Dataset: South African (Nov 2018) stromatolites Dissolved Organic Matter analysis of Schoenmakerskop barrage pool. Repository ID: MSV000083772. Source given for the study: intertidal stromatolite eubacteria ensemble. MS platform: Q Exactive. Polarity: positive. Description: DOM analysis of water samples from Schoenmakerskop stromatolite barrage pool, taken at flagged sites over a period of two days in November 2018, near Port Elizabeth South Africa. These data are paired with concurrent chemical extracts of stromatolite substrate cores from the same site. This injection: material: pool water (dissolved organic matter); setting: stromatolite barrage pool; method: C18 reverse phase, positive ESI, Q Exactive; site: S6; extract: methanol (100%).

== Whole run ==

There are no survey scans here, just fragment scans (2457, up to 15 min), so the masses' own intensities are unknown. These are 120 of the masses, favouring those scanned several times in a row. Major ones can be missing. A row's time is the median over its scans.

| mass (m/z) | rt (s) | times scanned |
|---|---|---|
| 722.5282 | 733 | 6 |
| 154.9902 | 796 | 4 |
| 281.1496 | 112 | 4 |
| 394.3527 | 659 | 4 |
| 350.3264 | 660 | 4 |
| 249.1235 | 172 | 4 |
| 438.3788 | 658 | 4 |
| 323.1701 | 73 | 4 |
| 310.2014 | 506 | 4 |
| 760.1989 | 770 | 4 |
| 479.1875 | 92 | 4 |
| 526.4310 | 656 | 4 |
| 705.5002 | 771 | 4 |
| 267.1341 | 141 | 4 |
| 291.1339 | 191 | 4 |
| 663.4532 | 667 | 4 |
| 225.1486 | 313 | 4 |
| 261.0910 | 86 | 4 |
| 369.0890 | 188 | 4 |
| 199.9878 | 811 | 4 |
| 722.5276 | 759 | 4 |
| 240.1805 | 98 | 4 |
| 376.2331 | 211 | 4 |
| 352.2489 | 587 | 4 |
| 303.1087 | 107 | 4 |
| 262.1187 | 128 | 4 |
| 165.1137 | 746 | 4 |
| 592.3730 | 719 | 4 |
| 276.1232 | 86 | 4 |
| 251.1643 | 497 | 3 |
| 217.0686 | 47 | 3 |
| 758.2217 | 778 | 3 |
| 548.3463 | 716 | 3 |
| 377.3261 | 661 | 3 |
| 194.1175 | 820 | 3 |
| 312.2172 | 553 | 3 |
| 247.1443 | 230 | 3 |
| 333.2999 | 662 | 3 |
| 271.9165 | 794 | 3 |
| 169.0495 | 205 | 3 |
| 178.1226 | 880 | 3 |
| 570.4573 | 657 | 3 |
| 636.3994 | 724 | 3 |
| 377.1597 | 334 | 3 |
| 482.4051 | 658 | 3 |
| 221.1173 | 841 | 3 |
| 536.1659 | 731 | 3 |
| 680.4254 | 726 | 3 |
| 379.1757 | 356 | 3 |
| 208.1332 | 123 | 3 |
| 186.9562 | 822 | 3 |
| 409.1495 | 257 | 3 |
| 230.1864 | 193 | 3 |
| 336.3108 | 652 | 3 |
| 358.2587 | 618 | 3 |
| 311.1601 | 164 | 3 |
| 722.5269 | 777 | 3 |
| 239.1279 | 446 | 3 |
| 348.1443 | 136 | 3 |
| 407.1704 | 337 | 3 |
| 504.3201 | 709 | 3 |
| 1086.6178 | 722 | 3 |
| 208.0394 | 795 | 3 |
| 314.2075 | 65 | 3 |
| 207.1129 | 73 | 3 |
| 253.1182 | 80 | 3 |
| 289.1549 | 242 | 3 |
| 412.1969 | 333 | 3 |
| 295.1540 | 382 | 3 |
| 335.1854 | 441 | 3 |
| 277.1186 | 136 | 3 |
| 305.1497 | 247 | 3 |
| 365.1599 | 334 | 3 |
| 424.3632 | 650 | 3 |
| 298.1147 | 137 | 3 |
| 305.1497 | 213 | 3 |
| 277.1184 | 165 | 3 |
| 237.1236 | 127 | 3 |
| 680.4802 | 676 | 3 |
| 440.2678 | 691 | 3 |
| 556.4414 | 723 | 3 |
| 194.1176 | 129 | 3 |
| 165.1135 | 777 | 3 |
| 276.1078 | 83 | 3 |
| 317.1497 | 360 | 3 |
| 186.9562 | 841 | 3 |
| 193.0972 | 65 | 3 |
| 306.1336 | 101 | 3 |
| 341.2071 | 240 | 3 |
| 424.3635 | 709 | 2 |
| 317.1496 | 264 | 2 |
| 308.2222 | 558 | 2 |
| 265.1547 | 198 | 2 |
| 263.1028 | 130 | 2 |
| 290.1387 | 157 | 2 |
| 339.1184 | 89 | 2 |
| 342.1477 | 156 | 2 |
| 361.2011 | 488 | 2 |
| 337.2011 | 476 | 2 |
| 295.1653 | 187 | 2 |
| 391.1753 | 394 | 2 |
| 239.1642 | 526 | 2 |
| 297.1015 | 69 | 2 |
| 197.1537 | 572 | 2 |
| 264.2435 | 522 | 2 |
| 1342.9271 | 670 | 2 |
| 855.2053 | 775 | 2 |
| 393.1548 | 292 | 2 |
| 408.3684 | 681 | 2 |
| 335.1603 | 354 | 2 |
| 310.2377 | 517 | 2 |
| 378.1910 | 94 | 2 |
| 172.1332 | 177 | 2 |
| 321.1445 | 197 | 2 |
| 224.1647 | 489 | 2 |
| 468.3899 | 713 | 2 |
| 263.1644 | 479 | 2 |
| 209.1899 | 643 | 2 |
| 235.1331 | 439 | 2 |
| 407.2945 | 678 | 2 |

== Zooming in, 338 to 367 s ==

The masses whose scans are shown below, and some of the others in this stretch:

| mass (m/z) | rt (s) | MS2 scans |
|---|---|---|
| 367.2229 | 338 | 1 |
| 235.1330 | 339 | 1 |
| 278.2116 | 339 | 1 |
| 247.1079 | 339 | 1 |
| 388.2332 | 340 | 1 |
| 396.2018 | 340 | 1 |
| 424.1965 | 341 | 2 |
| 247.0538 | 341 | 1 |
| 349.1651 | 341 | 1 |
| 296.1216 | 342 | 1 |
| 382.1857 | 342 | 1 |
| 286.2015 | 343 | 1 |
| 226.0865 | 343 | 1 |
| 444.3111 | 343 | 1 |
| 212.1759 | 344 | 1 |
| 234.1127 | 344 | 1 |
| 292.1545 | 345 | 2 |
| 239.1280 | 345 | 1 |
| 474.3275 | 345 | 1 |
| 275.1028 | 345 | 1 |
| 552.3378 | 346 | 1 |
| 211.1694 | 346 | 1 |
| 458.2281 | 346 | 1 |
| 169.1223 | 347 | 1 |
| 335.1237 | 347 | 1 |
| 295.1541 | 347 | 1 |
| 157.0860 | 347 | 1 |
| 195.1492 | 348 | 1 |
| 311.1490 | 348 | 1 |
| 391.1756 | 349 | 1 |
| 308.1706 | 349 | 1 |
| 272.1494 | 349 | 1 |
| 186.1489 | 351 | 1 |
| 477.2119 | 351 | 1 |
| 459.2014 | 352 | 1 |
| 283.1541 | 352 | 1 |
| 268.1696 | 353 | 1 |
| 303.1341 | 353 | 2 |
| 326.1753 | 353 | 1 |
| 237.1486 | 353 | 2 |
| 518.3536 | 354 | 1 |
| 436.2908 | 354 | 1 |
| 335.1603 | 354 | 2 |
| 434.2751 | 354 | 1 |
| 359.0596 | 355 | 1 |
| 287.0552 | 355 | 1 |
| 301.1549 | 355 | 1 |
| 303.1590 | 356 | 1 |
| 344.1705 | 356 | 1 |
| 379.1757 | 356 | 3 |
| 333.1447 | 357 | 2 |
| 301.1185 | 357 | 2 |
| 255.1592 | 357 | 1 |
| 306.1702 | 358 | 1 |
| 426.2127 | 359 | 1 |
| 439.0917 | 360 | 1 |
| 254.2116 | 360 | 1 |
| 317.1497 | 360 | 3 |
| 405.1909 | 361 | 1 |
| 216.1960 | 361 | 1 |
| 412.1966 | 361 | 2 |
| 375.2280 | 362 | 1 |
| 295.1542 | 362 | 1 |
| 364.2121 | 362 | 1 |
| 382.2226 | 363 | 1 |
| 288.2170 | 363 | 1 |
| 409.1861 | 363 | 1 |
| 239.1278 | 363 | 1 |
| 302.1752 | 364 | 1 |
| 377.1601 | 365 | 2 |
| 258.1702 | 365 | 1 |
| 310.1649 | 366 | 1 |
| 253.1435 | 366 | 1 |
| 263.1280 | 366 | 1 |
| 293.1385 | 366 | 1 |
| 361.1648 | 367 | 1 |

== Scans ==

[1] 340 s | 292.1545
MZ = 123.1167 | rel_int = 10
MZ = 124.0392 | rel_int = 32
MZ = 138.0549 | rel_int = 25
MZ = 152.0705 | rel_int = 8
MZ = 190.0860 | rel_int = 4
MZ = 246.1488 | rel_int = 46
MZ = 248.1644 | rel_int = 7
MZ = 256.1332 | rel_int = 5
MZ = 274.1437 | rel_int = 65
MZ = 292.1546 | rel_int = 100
Likely formula C16H21NO4 ([M+H]+, ion C16H22NO4+). Estimated probability 0.95.
Annotated peaks: 292.1546 = precursor; 274.1437 = C16H20NO3+; 256.1332 = C16H18NO2+; 248.1644 = C15H22NO2+; 246.1488 = C15H20NO2+; 190.0860 = C11H12NO2+; 152.0705 = C8H10NO2+; 138.0549 = C7H8NO2+; 124.0392 = C6H6NO2+; 123.1167 = C9H15+

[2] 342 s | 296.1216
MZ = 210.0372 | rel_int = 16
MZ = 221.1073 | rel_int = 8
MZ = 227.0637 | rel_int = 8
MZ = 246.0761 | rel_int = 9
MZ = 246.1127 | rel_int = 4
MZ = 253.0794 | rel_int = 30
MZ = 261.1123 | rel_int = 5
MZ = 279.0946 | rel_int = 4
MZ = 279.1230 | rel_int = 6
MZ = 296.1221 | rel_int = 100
[M+H]+ of C17H17N3S, probably c1ccc2c(c1)N=C(N1CCNCC1)c1ccccc1S2. Estimated probability 0.78.
Structure candidates for C17H17N3S [M+H]+, most likely first: 0.78 c1ccc2c(c1)N=C(N1CCNCC1)c1ccccc1S2; 0.22 something else
Annotated peaks: 296.1221 = precursor; 279.0946 = C17H15N2S+; 253.0794 = C15H13N2S+; 227.0637 = C13H11N2S+; 221.1073 = C15H13N2+; 210.0372 = C13H8NS+ (piece *C1=Nc2ccccc2Sc2ccccc21)

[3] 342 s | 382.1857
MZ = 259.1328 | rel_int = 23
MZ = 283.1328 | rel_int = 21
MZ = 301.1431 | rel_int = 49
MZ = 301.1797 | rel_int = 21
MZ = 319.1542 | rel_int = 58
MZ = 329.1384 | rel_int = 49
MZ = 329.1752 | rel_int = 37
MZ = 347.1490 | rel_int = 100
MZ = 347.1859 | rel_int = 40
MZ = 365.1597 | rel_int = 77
Likely formula C19H24O7 ([M+NH4]+, ion C19H28NO7+). Estimated probability 0.94.
Annotated peaks: 365.1597 = C19H25O7+; 347.1490 = C19H23O6+; 329.1384 = C19H21O5+; 319.1542 = C18H23O5+; 301.1431 = C18H21O4+; 283.1328 = C18H19O3+; 259.1328 = C16H19O3+

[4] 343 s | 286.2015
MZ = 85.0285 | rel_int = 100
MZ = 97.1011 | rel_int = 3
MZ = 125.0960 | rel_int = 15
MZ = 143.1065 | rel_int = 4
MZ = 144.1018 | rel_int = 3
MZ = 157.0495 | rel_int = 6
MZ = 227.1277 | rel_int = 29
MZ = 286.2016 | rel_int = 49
Composition C15H28NO4+; not identified further. Estimated probability 1.00. Likely class: Fatty Acyls.
Annotated peaks: 286.2016 = precursor; 227.1277 = C12H19O4+; 157.0495 = C7H9O4+; 143.1065 = C8H15O2+; 125.0960 = C8H13O+; 85.0285 = C4H5O2+

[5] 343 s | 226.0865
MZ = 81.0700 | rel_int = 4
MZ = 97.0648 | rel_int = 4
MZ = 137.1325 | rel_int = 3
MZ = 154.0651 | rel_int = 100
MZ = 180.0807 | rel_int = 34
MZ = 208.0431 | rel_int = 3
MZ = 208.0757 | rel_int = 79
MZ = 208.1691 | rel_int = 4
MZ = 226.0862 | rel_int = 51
Composition C14H12NO2+; not identified further. Estimated probability 1.00.
Annotated peaks: 226.0862 = precursor; 208.0757 = C14H10NO+; 180.0807 = C13H10N+; 154.0651 = C11H8N+

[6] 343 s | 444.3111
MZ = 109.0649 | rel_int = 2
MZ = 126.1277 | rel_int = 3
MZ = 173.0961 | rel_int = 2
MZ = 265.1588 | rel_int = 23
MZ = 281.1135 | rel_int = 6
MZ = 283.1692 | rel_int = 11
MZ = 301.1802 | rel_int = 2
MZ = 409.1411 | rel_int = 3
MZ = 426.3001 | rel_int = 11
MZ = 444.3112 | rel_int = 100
Likely formula C27H41NO4 ([M+H]+, ion C27H42NO4+).

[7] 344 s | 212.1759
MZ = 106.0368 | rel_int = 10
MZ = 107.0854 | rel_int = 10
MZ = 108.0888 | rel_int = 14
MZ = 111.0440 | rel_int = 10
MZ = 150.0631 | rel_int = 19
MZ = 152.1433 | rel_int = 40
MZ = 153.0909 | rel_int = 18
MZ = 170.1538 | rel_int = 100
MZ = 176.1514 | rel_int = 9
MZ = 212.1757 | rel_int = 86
Tentative composition C11H22N3O+. Estimated probability 0.77.
Annotated peaks: 212.1757 = precursor; 170.1538 = C10H20NO+; 152.1433 = C10H18N+; 107.0854 = C8H11+

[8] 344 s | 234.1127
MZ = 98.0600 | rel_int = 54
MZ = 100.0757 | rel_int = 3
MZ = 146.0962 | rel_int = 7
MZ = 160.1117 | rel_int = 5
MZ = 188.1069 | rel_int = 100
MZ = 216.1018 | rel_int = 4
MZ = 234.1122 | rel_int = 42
Likely formula C13H15NO3 ([M+H]+, ion C13H16NO3+). Estimated probability 0.87.
Structure candidates for C13H15NO3 [M+H]+, most likely first: 0.23 2-(6-oxopiperidin-2-yl)-2-phenylacetic acid, O=C1CCCC(C(C(=O)O)c2ccccc2)N1; 0.77 something else
Annotated peaks: 234.1122 = precursor; 216.1018 = C13H14NO2+; 188.1069 = C12H14NO+; 160.1117 = C11H14N+; 146.0962 = C10H12N+; 98.0600 = C5H8NO+

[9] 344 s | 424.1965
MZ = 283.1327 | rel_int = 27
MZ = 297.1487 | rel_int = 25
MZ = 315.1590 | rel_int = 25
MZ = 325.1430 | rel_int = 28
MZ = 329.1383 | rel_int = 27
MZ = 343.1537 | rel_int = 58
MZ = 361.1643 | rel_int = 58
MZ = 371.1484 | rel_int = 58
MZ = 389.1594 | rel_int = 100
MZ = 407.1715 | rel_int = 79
Likely formula C21H26O8 ([M+NH4]+, ion C21H30NO8+). Estimated probability 0.92.
Annotated peaks: 389.1594 = C21H25O7+; 371.1484 = C21H23O6+; 361.1643 = C20H25O6+; 343.1537 = C20H23O5+; 329.1383 = C19H21O5+; 325.1430 = C20H21O4+; 315.1590 = C19H23O4+; 297.1487 = C19H21O3+; 283.1327 = C18H19O3+

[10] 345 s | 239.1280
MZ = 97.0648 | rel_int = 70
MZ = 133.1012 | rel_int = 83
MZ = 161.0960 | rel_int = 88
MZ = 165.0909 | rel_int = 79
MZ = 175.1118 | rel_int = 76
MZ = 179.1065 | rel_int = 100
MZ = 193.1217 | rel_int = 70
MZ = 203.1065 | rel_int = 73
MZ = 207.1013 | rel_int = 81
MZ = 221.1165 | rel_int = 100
Likely formula C13H18O4 ([M+H]+, ion C13H19O4+). Estimated probability 0.81.
Annotated peaks: 221.1165 = C13H17O3+; 207.1013 = C12H15O3+; 203.1065 = C13H15O2+; 193.1217 = C12H17O2+; 179.1065 = C11H15O2+; 175.1118 = C12H15O+; 165.0909 = C10H13O2+; 161.0960 = C11H13O+; 133.1012 = C10H13+; 97.0648 = C6H9O+

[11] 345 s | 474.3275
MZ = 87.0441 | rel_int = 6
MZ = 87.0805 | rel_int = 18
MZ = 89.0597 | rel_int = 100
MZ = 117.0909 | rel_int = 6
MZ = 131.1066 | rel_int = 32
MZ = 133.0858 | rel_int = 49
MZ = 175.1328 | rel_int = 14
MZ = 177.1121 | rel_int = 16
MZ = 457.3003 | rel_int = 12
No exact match. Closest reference: undecaethylene glycol, OCCOCCOCCOCCOCCOCCOCCOCCOCCOCCOCCO ([M+NH4]+ 520.3328), shifted by -46.0055 (-CH2O2). So [M+NH4]+ of C21H44O10. Treat the relationship as a lead only.
Annotated peaks: 457.3003 = C21H45O10+; 177.1121 = C8H17O4+; 175.1328 = C9H19O3+; 133.0858 = C6H13O3+; 131.1066 = C7H15O2+; 89.0597 = C4H9O2+; 87.0805 = C5H11O+; 87.0441 = C4H7O2+

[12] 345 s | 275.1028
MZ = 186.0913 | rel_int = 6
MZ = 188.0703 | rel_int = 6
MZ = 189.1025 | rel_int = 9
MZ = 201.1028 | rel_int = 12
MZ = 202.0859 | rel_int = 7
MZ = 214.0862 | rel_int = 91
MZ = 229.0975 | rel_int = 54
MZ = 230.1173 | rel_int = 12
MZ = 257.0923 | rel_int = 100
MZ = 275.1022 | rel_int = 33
Likely formula C14H14N2O4 ([M+H]+, ion C14H15N2O4+). Estimated probability 0.77.
Annotated peaks: 275.1022 = precursor; 257.0923 = C14H13N2O3+; 229.0975 = C13H13N2O2+; 214.0862 = C13H12NO2+; 202.0859 = C12H12NO2+; 201.1028 = C12H13N2O+; 189.1025 = C11H13N2O+; 188.0703 = C11H10NO2+; 186.0913 = C12H12NO+

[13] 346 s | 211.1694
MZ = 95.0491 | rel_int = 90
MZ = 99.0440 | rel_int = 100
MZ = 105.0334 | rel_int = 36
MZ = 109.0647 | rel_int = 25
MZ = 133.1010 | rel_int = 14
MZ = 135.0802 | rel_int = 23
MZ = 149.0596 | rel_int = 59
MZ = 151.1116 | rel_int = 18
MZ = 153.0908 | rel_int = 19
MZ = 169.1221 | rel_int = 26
Likely formula C13H22O2 ([M+H]+, ion C13H23O2+). Estimated probability 0.87.
Annotated peaks: 169.1221 = C10H17O2+; 153.0908 = C9H13O2+; 151.1116 = C10H15O+; 133.1010 = C10H13+; 109.0647 = C7H9O+; 99.0440 = C5H7O2+; 95.0491 = C6H7O+

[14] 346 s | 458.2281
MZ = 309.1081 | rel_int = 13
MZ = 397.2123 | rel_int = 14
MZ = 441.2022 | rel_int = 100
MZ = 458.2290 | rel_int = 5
Tentative composition C24H32N3O6+. Estimated probability 0.69.
Annotated peaks: 458.2290 = precursor; 441.2022 = C24H29N2O6+; 397.2123 = C23H29N2O4+; 309.1081 = C14H17N2O6+

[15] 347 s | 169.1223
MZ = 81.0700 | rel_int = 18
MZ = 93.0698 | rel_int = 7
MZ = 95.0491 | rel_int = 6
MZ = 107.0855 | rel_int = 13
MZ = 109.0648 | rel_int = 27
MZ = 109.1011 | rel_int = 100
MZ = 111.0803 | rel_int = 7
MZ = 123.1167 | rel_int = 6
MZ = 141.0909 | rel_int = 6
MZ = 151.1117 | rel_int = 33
Composition C10H17O2+; not identified further. Estimated probability 1.00.
Annotated peaks: 151.1117 = C10H15O+; 141.0909 = C8H13O2+; 123.1167 = C9H15+; 111.0803 = C7H11O+; 109.1011 = C8H13+; 109.0648 = C7H9O+; 107.0855 = C8H11+; 95.0491 = C6H7O+; 93.0698 = C7H9+; 81.0700 = C6H9+

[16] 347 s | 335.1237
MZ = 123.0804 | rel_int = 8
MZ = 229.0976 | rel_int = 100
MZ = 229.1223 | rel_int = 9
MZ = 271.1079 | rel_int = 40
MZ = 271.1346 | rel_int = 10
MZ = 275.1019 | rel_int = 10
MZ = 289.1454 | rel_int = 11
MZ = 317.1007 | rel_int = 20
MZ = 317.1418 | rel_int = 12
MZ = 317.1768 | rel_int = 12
Formula candidates: C16H19N2O6+, score 0.37. Neutral losses: CH2O2 + H2O to 271.1079.

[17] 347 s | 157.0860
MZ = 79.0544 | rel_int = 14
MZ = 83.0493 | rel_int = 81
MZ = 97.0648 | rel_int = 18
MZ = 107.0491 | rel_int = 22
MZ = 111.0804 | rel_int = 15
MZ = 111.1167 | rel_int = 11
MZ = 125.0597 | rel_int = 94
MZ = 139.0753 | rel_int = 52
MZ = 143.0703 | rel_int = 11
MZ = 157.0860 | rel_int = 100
Likely formula C8H12O3 ([M+H]+, ion C8H13O3+). Estimated probability 0.86.
Structure candidates for C8H12O3 [M+H]+, most likely first: 0.15 COC1=CC(=O)OC(C)(C)C1 (in silico); 0.04 methyl 2-(5-methyloxolan-2-ylidene)acetate, COC(=O)C=C1CCC(C)O1; 0.81 something else
Annotated peaks: 157.0860 = precursor; 143.0703 = C7H11O3+; 139.0753 = C8H11O2+; 125.0597 = C7H9O2+; 111.0804 = C7H11O+; 107.0491 = C7H7O+; 97.0648 = C6H9O+; 83.0493 = C5H7O+; 79.0544 = C6H7+

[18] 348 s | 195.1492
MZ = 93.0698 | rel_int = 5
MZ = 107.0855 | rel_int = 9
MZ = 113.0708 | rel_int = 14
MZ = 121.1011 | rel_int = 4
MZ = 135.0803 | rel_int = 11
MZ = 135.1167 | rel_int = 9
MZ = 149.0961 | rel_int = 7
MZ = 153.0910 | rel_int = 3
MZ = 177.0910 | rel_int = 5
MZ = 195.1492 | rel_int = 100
Tentative composition C11H19N2O+. Estimated probability 0.82.
Annotated peaks: 195.1492 = precursor; 149.0961 = C10H13O+; 135.1167 = C10H15+; 113.0708 = C5H9N2O+; 107.0855 = C8H11+; 93.0698 = C7H9+

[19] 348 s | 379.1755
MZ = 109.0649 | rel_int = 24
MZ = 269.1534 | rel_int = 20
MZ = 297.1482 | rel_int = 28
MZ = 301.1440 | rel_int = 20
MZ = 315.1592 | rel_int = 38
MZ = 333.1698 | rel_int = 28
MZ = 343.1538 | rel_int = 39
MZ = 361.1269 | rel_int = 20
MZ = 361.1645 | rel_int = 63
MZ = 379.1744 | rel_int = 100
Likely formula C20H26O7 ([M+H]+, ion C20H27O7+). Estimated probability 0.92.
Annotated peaks: 379.1744 = precursor; 361.1645 = C20H25O6+; 343.1538 = C20H23O5+; 333.1698 = C19H25O5+; 315.1592 = C19H23O4+; 301.1440 = C18H21O4+; 297.1482 = C19H21O3+; 269.1534 = C18H21O2+; 109.0649 = C7H9O+

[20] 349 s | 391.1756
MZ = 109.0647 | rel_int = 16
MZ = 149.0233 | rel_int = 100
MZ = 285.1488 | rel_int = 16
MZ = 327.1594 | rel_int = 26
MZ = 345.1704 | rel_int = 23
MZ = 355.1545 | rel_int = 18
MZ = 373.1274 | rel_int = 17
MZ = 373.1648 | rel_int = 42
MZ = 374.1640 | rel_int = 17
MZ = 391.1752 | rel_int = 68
Likely formula C21H26O7 ([M+H]+, ion C21H27O7+). Estimated probability 0.77.
Structure candidates for C21H26O7 [M+H]+, most likely first: 0.18 Salvinorin B, COC(=O)C1CC(O)C(=O)C2C1(C)CCC1C(=O)OC(c3ccoc3)CC12C; 0.82 something else
Annotated peaks: 391.1752 = precursor; 373.1648 = C21H25O6+; 355.1545 = C21H23O5+; 345.1704 = C20H25O5+; 327.1594 = C20H23O4+; 285.1488 = C18H21O3+; 149.0233 = C8H5O3+; 109.0647 = C7H9O+

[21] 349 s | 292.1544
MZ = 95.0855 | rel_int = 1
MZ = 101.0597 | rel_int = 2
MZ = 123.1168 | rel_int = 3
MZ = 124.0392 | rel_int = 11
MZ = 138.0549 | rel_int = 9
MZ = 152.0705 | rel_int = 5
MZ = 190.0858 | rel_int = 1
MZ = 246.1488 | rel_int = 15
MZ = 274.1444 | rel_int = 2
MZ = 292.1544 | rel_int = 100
Likely formula C16H21NO4 ([M+H]+, ion C16H22NO4+). Estimated probability 0.98.
Annotated peaks: 292.1544 = precursor; 274.1444 = C16H20NO3+; 246.1488 = C15H20NO2+; 190.0858 = C11H12NO2+; 152.0705 = C8H10NO2+; 138.0549 = C7H8NO2+; 124.0392 = C6H6NO2+; 123.1168 = C9H15+; 101.0597 = C5H9O2+; 95.0855 = C7H11+

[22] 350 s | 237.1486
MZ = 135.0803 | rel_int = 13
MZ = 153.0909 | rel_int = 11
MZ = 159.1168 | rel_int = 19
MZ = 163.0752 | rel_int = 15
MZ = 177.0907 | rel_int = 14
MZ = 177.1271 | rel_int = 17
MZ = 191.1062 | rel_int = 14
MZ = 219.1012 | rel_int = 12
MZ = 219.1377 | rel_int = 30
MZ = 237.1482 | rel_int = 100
Composition C14H21O3+; not identified further. Estimated probability 1.00.
Annotated peaks: 237.1482 = precursor; 219.1377 = C14H19O2+; 191.1062 = C12H15O2+; 177.1271 = C12H17O+; 177.0907 = C11H13O2+; 163.0752 = C10H11O2+; 159.1168 = C12H15+; 153.0909 = C9H13O2+

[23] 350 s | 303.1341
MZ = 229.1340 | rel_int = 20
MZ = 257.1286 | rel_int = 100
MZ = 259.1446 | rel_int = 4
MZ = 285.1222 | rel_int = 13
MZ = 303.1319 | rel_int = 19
Composition C16H19N2O4+; not identified further. Estimated probability 1.00.
Annotated peaks: 303.1319 = precursor; 259.1446 = C15H19N2O2+; 257.1286 = C15H17N2O2+; 229.1340 = C14H17N2O+

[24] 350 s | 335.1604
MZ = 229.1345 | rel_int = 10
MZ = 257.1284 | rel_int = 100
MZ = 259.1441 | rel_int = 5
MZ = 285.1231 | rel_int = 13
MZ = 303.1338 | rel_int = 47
Likely formula C17H22N2O5 ([M+H]+, ion C17H23N2O5+). Estimated probability 0.95.
Annotated peaks: 303.1338 = C16H19N2O4+; 285.1231 = C16H17N2O3+; 259.1441 = C15H19N2O2+; 257.1284 = C15H17N2O2+

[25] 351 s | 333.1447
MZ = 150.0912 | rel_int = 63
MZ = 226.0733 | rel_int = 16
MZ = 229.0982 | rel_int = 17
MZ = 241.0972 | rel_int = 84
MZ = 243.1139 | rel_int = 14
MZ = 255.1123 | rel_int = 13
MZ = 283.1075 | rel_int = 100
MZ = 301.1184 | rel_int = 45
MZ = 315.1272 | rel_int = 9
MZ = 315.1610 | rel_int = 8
Likely formula C17H20N2O5 ([M+H]+, ion C17H21N2O5+). Estimated probability 0.94.
Annotated peaks: 301.1184 = C16H17N2O4+; 283.1075 = C16H15N2O3+; 255.1123 = C15H15N2O2+; 241.0972 = C14H13N2O2+; 226.0733 = C13H10N2O2+•; 150.0912 = C9H12NO+

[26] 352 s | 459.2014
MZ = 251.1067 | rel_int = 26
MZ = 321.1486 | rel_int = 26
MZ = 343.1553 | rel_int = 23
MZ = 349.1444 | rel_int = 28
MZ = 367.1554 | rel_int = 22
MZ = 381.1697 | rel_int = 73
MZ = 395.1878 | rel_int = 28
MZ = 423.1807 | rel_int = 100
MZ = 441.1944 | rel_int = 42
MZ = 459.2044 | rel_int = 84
Neutral losses: 2 H2O to 423.1807.

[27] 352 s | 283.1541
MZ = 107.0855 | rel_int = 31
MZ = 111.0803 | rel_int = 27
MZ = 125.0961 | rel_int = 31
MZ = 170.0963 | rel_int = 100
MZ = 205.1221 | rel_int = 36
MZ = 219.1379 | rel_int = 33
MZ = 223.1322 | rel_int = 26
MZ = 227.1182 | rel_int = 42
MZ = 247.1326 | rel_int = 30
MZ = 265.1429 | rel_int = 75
Neutral losses: H2O to 265.1429, 2 H2O to 247.1326, C2H4O2 to 223.1322, CH2O2 + H2O to 219.1379. Small ions: 170.0963 C12H12N+, 125.0961 C8H13O+, 111.0803 C7H11O+, 107.0855 C8H11+.

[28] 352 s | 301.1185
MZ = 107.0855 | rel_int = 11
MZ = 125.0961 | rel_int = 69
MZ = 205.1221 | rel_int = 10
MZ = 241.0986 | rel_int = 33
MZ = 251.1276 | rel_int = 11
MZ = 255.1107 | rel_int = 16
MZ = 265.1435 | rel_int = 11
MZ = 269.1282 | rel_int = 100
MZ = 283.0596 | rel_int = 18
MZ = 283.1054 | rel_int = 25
Composition C16H17N2O4+; not identified further.

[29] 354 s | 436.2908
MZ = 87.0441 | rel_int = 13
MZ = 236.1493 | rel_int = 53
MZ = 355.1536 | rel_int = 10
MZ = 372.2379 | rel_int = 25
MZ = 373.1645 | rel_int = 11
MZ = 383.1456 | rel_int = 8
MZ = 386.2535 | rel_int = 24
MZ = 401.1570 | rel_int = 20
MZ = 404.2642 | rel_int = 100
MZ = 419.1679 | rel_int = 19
Formula candidates: C21H42NO8+, score 0.21. Neutral losses: CH4O to 404.2642. Small ions: 87.0441 C4H7O2+.

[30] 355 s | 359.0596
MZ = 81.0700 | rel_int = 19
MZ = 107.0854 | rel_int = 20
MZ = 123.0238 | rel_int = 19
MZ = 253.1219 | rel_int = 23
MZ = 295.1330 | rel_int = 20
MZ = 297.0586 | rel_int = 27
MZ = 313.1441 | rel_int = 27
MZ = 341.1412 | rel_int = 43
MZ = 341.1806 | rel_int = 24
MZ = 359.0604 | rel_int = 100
Tentative composition C18H13ClFN2O3+. This scan alone may not settle the call.

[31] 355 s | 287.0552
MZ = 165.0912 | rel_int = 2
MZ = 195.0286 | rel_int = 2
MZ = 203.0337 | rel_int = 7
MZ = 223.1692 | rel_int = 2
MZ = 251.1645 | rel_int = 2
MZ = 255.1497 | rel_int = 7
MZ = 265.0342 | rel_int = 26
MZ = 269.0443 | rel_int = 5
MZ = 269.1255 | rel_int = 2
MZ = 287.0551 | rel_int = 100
Neutral losses: H2O to 269.0443.

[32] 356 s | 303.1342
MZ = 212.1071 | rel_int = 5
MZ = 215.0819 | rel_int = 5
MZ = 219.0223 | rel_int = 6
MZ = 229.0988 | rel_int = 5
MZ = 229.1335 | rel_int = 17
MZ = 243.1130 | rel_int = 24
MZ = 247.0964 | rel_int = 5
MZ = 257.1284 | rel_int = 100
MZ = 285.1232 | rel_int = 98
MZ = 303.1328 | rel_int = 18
Composition C16H19N2O4+; not identified further. Estimated probability 1.00.
Annotated peaks: 303.1328 = precursor; 285.1232 = C16H17N2O3+; 257.1284 = C15H17N2O2+; 247.0964 = C14H15O4+; 243.1130 = C14H15N2O2+; 229.1335 = C14H17N2O+; 215.0819 = C12H11N2O2+; 212.1071 = C14H14NO+

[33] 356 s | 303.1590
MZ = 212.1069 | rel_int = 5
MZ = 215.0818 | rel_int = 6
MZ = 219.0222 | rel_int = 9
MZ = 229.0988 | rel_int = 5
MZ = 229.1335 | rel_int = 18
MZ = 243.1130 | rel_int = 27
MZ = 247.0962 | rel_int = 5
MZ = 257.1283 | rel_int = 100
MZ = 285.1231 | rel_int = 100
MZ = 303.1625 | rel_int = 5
Reads as metal adduct ion. Estimated probability 0.69.

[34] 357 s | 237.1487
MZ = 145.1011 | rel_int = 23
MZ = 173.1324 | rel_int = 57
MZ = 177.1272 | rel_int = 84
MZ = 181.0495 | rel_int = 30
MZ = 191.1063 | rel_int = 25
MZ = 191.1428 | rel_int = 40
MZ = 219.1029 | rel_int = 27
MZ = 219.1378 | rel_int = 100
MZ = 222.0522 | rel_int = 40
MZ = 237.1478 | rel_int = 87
Composition C14H21O3+; not identified further. Estimated probability 1.00.
Annotated peaks: 237.1478 = precursor; 219.1378 = C14H19O2+; 191.1428 = C13H19O+; 191.1063 = C12H15O2+; 177.1272 = C12H17O+; 173.1324 = C13H17+; 145.1011 = C11H13+

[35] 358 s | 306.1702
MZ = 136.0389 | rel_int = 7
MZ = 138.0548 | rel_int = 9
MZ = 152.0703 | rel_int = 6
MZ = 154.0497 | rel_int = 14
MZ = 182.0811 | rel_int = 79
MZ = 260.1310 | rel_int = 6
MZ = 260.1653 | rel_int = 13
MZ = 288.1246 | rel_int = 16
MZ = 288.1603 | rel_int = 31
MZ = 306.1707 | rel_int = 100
Likely formula C17H23NO4 ([M+H]+, ion C17H24NO4+). Estimated probability 0.82.
Annotated peaks: 306.1707 = precursor; 288.1603 = C17H22NO3+; 260.1653 = C16H22NO2+; 182.0811 = C9H12NO3+; 154.0497 = C7H8NO3+; 152.0703 = C8H10NO2+; 138.0548 = C7H8NO2+; 136.0389 = C7H6NO2+

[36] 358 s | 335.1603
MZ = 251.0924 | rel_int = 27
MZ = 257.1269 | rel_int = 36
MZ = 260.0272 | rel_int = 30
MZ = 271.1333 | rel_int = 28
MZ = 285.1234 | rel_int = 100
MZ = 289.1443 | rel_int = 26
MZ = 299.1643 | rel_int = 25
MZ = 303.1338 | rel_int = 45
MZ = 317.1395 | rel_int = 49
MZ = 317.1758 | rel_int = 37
Likely formula C17H22N2O5 ([M+H]+, ion C17H23N2O5+). This scan alone may not settle the call. Estimated probability 0.86.
Annotated peaks: 303.1338 = C16H19N2O4+; 285.1234 = C16H17N2O3+

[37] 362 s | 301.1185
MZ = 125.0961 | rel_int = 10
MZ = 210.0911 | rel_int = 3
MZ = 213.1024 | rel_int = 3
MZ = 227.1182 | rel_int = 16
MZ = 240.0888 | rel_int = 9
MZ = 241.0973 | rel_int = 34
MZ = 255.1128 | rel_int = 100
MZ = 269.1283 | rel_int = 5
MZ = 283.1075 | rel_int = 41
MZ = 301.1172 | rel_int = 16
Composition C16H17N2O4+; not identified further. Estimated probability 1.00.
Annotated peaks: 301.1172 = precursor; 283.1075 = C16H15N2O3+; 255.1128 = C15H15N2O2+; 241.0973 = C14H13N2O2+; 227.1182 = C14H15N2O+; 125.0961 = C8H13O+

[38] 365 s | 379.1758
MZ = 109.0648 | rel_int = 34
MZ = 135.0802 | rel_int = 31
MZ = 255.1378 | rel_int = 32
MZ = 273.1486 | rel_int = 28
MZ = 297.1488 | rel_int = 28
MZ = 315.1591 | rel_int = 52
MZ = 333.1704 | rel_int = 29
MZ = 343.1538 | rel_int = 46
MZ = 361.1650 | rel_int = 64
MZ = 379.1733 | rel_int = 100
Likely formula C20H26O7 ([M+H]+, ion C20H27O7+). Estimated probability 0.95.
Annotated peaks: 379.1733 = precursor; 361.1650 = C20H25O6+; 343.1538 = C20H23O5+; 333.1704 = C19H25O5+; 315.1591 = C19H23O4+; 297.1488 = C19H21O3+; 273.1486 = C17H21O3+; 255.1378 = C17H19O2+; 109.0648 = C7H9O+

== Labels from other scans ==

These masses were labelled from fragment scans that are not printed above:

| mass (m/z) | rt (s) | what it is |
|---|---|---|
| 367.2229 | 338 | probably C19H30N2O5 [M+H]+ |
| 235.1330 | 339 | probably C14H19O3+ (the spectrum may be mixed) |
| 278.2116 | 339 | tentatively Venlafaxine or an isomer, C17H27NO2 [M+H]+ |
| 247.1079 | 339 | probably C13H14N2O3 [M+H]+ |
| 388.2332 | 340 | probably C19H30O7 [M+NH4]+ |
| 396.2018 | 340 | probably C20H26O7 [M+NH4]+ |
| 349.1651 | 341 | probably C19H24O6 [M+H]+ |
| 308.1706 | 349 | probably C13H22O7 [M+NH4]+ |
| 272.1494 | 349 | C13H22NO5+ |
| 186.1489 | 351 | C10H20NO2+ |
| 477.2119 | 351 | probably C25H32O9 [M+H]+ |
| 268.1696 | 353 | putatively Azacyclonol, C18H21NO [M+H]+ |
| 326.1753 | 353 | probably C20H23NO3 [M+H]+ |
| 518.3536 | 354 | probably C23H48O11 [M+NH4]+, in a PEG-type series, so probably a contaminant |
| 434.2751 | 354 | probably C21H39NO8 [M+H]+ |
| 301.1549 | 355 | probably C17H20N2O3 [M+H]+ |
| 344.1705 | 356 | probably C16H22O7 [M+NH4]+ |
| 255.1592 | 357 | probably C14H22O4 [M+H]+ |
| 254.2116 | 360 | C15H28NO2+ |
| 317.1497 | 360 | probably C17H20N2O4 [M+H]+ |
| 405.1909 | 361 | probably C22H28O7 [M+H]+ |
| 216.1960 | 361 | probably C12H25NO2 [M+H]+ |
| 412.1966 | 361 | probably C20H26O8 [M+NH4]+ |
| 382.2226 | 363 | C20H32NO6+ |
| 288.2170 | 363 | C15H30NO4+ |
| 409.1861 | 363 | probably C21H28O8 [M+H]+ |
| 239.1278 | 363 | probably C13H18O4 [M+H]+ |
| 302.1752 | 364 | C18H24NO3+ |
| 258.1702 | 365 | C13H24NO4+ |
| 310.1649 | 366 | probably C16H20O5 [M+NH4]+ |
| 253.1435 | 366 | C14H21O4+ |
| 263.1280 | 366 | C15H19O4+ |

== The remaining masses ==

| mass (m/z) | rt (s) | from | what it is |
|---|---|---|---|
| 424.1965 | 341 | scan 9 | probably C21H26O8 [M+NH4]+ |
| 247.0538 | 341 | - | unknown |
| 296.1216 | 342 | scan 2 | likely c1ccc2c(c1)N=C(N1CCNCC1)c1ccccc1S2, C17H17N3S [M+H]+ |
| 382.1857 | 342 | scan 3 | probably C19H24O7 [M+NH4]+ |
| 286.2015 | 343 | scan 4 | C15H28NO4+ |
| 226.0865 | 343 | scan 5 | C14H12NO2+ |
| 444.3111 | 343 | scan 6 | probably C27H41NO4 [M+H]+ |
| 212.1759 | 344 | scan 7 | tentatively C11H22N3O+ |
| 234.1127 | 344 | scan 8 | probably C13H15NO3 [M+H]+ |
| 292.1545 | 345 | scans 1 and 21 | probably C16H21NO4 [M+H]+ |
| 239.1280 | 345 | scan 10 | probably C13H18O4 [M+H]+ |
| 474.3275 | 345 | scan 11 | probably C21H44O10 [M+NH4]+, in a PEG-type series, so probably a contaminant |
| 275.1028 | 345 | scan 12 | probably C14H14N2O4 [M+H]+ |
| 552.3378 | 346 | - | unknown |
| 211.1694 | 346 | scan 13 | probably C13H22O2 [M+H]+ |
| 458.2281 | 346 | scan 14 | tentatively C24H32N3O6+ |
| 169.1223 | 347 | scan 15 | C10H17O2+ |
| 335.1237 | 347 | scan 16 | unknown |
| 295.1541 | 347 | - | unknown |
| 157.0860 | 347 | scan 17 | probably C8H12O3 [M+H]+ |
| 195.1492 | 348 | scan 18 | tentatively C11H19N2O+ |
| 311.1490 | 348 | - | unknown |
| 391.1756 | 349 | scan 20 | probably C21H26O7 [M+H]+ |
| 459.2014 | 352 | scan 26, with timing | probably [M+H-H2O]+ of the molecule that gives 477.2119 (C25H32O9) |
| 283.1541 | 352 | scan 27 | unknown |
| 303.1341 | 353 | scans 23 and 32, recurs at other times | C16H19N2O4+ (perhaps background, or a peak's tail) |
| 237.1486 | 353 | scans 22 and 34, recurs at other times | C14H21O3+ (perhaps background, or a peak's tail) |
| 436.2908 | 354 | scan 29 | unknown |
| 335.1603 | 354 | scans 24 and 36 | probably C17H22N2O5 [M+H]+ |
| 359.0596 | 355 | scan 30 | tentatively C18H13ClFN2O3+ |
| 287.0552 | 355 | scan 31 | unknown |
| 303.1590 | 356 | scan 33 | probably a metal adduct ion |
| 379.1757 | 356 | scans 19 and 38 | probably C20H26O7 [M+H]+ |
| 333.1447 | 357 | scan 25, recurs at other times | probably C17H20N2O5 [M+H]+ (perhaps background, or a peak's tail) |
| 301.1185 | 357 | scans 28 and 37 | probably C16H17N2O4+ |
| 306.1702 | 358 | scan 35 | probably C17H23NO4 [M+H]+ |
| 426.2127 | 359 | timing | probably [M+NH4]+ of the molecule that gives 409.1861 (C21H28O8) |
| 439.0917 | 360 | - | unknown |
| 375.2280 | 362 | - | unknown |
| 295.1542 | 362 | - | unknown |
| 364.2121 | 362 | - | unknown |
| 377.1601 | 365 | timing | probably [M+H-H2O]+ of the molecule that gives 412.1966 (C20H26O8) |
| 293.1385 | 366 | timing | probably [M+H]+ of the molecule that gives 310.1649 (C16H20O5) |
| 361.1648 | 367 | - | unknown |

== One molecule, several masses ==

- At 351 s, 2 masses probably come from one molecule, C25H32O9: 477.2119 [M+H]+ and 459.2014 [M+H-H2O]+.
- At 361 s, 2 masses probably come from one molecule, C20H26O8: 412.1966 [M+NH4]+ and 377.1601 [M+H-H2O]+.
- At 363 s, 2 masses probably come from one molecule, C21H28O8: 409.1861 [M+H]+ and 426.2127 [M+NH4]+.
- At 366 s, 2 masses probably come from one molecule, C16H20O5: 310.1649 [M+NH4]+ and 293.1385 [M+H]+.